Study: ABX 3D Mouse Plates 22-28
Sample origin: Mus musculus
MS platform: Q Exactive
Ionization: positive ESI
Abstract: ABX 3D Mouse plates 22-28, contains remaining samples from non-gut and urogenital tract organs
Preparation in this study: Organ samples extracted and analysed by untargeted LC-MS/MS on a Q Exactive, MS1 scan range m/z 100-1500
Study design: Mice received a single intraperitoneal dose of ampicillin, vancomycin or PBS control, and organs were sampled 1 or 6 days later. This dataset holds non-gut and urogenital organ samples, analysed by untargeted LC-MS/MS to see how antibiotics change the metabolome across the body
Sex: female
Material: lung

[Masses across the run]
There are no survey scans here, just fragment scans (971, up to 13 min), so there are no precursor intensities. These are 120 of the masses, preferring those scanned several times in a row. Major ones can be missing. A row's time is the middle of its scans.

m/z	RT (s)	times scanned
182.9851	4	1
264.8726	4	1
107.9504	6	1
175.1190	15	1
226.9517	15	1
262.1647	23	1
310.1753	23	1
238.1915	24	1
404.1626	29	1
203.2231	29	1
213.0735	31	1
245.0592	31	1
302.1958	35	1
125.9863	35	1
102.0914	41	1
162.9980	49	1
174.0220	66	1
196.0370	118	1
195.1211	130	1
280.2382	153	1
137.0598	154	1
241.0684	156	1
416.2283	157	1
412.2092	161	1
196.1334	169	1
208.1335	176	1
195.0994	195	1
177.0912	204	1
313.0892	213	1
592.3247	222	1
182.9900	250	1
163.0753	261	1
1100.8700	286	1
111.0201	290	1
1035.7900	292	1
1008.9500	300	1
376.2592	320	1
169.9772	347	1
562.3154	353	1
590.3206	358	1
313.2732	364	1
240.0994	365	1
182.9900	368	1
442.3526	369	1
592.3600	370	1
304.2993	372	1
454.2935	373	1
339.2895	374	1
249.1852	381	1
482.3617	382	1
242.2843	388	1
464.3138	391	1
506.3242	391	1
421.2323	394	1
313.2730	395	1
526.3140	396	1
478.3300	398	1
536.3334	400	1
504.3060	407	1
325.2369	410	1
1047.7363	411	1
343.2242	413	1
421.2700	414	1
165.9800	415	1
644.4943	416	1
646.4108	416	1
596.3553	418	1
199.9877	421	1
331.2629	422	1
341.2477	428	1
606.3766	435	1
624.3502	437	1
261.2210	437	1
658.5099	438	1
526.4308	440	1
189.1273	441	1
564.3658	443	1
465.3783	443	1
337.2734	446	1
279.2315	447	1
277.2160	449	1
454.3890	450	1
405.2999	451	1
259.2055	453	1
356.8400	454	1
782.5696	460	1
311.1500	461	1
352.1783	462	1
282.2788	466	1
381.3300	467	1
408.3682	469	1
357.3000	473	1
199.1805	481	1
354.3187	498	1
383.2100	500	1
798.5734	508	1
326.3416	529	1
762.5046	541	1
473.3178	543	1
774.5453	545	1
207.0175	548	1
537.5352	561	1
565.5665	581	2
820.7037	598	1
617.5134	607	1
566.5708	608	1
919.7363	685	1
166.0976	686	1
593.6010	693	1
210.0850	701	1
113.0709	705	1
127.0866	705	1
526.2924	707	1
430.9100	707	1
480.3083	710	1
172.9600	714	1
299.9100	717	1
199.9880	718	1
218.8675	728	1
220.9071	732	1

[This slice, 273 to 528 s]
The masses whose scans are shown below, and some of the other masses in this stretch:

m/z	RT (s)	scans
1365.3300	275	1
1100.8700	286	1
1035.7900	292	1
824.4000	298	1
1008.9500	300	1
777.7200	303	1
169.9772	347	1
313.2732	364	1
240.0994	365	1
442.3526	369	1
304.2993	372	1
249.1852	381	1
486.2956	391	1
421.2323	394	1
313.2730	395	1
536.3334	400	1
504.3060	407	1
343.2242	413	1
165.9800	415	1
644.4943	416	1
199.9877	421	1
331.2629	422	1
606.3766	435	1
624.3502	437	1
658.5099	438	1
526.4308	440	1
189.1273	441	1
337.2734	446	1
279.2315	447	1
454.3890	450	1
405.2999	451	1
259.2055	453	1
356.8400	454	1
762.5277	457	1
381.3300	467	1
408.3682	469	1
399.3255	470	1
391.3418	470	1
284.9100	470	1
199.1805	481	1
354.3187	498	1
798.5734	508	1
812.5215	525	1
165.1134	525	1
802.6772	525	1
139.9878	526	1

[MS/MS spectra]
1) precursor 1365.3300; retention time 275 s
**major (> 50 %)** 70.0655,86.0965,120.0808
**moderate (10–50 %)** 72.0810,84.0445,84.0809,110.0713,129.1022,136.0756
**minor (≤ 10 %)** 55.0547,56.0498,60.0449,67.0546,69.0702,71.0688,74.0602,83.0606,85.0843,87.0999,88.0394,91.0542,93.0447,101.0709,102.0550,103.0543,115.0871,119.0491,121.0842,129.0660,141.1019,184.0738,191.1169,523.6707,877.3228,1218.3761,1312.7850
Fragments with one fitting formula: 136.0756 C8H10NO+, 129.1022 C6H13N2O+, 120.0808 C8H10N+, 110.0713 C5H8N3+, 102.0550 C4H8NO2+, 101.0709 C4H9N2O+, 86.0965 C5H12N+, 84.0809 C5H10N+, 84.0445 C4H6NO+, 72.0810 C4H10N+, 70.0655 C4H8N+, 69.0702 C5H9+, 56.0498 C3H6N+, 55.0547 C4H7+. Often a marker: 136.0756 (tyrosine immonium), 120.0808 (phenylalanine immonium), 110.0713 (histidine immonium); isomers are possible.

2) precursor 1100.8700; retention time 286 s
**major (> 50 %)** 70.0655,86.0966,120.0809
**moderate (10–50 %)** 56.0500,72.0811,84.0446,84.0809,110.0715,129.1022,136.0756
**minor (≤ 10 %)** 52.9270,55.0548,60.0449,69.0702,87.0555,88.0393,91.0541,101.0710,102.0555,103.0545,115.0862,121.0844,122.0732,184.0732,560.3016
Fragments with one fitting formula: 136.0756 C8H10NO+, 129.1022 C6H13N2O+, 120.0809 C8H10N+, 110.0715 C5H8N3+, 86.0966 C5H12N+, 84.0809 C5H10N+, 84.0446 C4H6NO+, 72.0811 C4H10N+, 70.0655 C4H8N+, 56.0500 C3H6N+. Often a marker: 136.0756 (tyrosine immonium), 120.0809 (phenylalanine immonium), 110.0715 (histidine immonium); isomers are possible.

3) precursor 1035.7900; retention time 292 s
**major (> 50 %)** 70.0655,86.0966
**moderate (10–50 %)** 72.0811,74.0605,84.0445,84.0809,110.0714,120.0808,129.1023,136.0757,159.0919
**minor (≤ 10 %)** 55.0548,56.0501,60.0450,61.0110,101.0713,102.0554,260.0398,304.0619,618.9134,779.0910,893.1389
Fragments with one fitting formula: 159.0919 C10H11N2+, 136.0757 C8H10NO+, 129.1023 C6H13N2O+, 120.0808 C8H10N+, 110.0714 C5H8N3+, 102.0554 C4H8NO2+, 101.0713 C4H9N2O+, 86.0966 C5H12N+, 84.0809 C5H10N+, 84.0445 C4H6NO+, 74.0605 C3H8NO+, 72.0811 C4H10N+, 70.0655 C4H8N+, 56.0501 C3H6N+, 55.0548 C4H7+. Often a marker: 159.0919 (tryptophan immonium), 136.0757 (tyrosine immonium), 120.0808 (phenylalanine immonium); isomers are possible.

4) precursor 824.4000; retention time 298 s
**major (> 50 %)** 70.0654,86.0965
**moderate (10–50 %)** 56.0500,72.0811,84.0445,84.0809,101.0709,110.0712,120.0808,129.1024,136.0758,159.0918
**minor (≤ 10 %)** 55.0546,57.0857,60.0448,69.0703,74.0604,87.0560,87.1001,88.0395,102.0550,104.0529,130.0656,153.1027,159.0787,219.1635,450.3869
Fragments with one fitting formula: 159.0918 C10H11N2+, 136.0758 C8H10NO+, 129.1024 C6H13N2O+, 120.0808 C8H10N+, 110.0712 C5H8N3+, 101.0709 C4H9N2O+, 86.0965 C5H12N+, 84.0809 C5H10N+, 84.0445 C4H6NO+, 72.0811 C4H10N+, 70.0654 C4H8N+, 69.0703 C5H9+, 56.0500 C3H6N+. Often a marker: 136.0758 (tyrosine immonium), 120.0808 (phenylalanine immonium), 110.0712 (histidine immonium); isomers are possible.

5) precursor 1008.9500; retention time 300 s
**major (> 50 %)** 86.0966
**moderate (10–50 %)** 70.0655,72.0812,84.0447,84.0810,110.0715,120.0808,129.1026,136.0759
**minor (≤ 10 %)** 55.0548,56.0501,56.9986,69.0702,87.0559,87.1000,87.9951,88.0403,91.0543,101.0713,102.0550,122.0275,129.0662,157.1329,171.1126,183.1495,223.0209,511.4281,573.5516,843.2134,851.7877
Fragments with one fitting formula: 136.0759 C8H10NO+, 129.1026 C6H13N2O+, 120.0808 C8H10N+, 110.0715 C5H8N3+, 101.0713 C4H9N2O+, 86.0966 C5H12N+, 84.0810 C5H10N+, 84.0447 C4H6NO+, 72.0812 C4H10N+, 70.0655 C4H8N+. Often a marker: 136.0759 (tyrosine immonium), 120.0808 (phenylalanine immonium), 110.0715 (histidine immonium); isomers are possible.

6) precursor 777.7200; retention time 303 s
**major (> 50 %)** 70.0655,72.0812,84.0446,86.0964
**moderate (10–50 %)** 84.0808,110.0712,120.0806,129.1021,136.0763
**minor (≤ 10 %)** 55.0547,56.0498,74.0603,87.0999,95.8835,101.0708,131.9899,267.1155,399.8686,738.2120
Fragments with one fitting formula: 136.0763 C8H10NO+, 129.1021 C6H13N2O+, 120.0806 C8H10N+, 110.0712 C5H8N3+, 101.0708 C4H9N2O+, 86.0964 C5H12N+, 84.0808 C5H10N+, 84.0446 C4H6NO+, 74.0603 C3H8NO+, 72.0812 C4H10N+, 70.0655 C4H8N+, 56.0498 C3H6N+, 55.0547 C4H7+. Often a marker: 136.0763 (tyrosine immonium), 120.0806 (phenylalanine immonium), 86.0964 (leucine or isoleucine immonium); isomers are possible.

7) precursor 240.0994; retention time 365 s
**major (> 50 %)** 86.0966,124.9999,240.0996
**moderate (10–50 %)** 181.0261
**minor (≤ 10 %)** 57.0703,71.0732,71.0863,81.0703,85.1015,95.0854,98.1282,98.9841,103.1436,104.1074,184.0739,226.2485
Ion formula C8H19NO5P+; adduct and structure open. Likely class: Organic phosphoric acids and derivatives. May be an in-source fragment.
Assigned peaks: 240.0996 = C8H19NO5P+ precursor | 181.0261 = C5H10O5P+ (loss of C3H9N) | 124.9999 = C2H6O4P+ | 86.0966 = C5H12N+

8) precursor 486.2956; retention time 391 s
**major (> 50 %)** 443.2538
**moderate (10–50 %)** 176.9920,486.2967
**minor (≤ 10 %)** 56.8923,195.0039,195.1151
Ion formula C23H46NNaO6P+; adduct and structure open.
Assigned peaks: 486.2967 = C23H46NNaO6P+ precursor | 443.2538 = C21H41NaO6P+ (loss of C2H5N) | 195.0039 = C3H9NaO6P+ | 176.9920 = C3H7NaO5P+

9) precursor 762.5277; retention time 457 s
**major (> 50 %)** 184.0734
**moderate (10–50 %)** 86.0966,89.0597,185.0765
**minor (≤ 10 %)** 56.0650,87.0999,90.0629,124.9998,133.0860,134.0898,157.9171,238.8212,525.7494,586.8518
C40H77NO10P+; most likely C40H76NO10P as [M+H]+. No structure assigned.
Assigned peaks: 184.0734 = C5H15NO4P+ | 86.0966 = C5H12N+

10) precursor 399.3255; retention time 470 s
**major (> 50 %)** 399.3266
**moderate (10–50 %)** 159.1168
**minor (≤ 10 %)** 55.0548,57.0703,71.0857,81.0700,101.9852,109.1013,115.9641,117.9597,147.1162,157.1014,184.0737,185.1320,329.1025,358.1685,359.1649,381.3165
Mass differences fit H2O to 381.3165. Fragments with one fitting formula: 159.1168 C12H15+, 157.1014 C12H13+, 109.1013 C8H13+, 81.0700 C6H9+, 71.0857 C5H11+, 57.0703 C4H9+, 55.0548 C4H7+.

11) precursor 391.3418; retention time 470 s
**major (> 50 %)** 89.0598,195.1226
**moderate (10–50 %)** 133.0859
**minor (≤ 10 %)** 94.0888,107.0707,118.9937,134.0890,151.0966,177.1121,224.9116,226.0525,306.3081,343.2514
Likely 2-[2-[2-(2-tetradecoxyethoxy)ethoxy]ethoxy]ethanol, CCCCCCCCCCCCCCOCCOCCOCCOCCO or a close isomer (C22H46O5, [M+H]+).
Assigned peaks: 195.1226 = C8H19O5+ | 151.0966 = C6H15O4+

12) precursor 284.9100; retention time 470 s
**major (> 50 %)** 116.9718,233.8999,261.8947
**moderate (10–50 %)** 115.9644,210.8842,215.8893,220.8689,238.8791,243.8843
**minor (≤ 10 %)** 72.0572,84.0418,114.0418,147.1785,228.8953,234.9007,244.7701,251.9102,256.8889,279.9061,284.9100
Likely inorganic or metal-containing ion.

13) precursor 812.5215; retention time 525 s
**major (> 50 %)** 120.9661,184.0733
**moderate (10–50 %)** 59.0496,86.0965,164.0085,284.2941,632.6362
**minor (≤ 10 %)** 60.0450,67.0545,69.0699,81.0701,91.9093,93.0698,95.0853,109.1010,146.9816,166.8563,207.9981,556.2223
Tentative composition C47H75NO8P+. This scan alone may not settle the call.
Assigned peaks: 284.2941 = C18H38NO+ | 184.0733 = C5H15NO4P+ | 109.1010 = C8H13+ | 95.0853 = C7H11+ | 93.0698 = C7H9+ | 86.0965 = C5H12N+ | 81.0701 = C6H9+ | 69.0699 = C5H9+ | 67.0545 = C5H7+ | 60.0450 = C2H6NO+ | 59.0496 = C3H7O+

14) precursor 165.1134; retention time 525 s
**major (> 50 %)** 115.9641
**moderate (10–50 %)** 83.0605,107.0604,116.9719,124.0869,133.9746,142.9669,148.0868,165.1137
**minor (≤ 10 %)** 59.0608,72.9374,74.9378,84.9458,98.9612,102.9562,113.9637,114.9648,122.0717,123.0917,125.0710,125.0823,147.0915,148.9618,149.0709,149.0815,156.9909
Ion formula C8H13N4+; adduct and structure open. This scan alone may not settle the call. Much of the strong signal is not assigned to this ion.

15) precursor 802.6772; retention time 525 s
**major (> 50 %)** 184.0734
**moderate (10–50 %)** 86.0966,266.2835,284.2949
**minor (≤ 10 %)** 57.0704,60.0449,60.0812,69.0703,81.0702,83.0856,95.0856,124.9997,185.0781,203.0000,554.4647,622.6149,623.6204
Fragments with one fitting formula: 86.0966 C5H12N+, 60.0449 C2H6NO+.

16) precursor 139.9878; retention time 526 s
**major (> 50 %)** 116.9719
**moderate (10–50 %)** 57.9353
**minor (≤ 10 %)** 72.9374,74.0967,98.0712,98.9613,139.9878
Likely inorganic or metal-containing ion. This scan alone may not settle the call.

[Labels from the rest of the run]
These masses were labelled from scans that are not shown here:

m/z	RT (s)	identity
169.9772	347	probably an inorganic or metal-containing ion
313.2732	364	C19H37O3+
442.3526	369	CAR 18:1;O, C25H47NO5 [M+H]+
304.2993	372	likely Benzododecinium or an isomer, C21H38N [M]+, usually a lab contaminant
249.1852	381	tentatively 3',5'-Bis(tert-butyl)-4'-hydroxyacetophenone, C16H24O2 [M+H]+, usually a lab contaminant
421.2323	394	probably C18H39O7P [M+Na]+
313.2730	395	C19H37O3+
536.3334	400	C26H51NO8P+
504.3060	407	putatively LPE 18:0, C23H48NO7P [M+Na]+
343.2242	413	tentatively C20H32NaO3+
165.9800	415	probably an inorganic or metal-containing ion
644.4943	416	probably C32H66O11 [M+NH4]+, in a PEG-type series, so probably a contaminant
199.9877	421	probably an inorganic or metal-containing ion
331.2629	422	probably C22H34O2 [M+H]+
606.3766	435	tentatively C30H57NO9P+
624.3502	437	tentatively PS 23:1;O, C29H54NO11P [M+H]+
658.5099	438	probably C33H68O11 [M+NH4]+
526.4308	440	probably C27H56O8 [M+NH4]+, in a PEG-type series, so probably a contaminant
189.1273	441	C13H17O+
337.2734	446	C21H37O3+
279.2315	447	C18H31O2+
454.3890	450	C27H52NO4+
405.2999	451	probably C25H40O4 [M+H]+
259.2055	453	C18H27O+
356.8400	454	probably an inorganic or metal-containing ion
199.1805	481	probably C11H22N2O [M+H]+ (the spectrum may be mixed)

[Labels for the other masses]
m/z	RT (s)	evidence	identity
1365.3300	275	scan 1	no label
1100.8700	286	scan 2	no label
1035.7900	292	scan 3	no label
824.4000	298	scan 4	no label
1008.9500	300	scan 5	no label
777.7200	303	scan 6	no label
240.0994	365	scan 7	C8H19NO5P+
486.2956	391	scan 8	C23H46NNaO6P+
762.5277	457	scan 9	probably C40H76NO10P [M+H]+
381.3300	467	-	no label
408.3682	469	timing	probably [M+NH4]+ of the molecule that gives 391.3418 (C22H46O5), usually a lab contaminant
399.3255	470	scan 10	no label
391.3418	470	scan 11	likely 2-[2-[2-(2-tetradecoxyethoxy)ethoxy]ethoxy]ethanol or an isomer, C22H46O5 [M+H]+, usually a lab contaminant
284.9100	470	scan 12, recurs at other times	probably an inorganic or metal-containing ion (perhaps background, or a peak's tail)
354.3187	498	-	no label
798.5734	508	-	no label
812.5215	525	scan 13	tentatively C47H75NO8P+
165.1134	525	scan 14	probably C8H13N4+ (the spectrum may be mixed)
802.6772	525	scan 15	no label
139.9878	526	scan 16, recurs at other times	probably an inorganic or metal-containing ion (perhaps background, or a peak's tail)

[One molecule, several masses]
- At 470 s, 2 masses probably come from one molecule, likely 2-[2-[2-(2-tetradecoxyethoxy)ethoxy]ethoxy]ethanol or an isomer (C22H46O5), usually a lab contaminant: 391.3418 [M+H]+ and 408.3682 [M+NH4]+.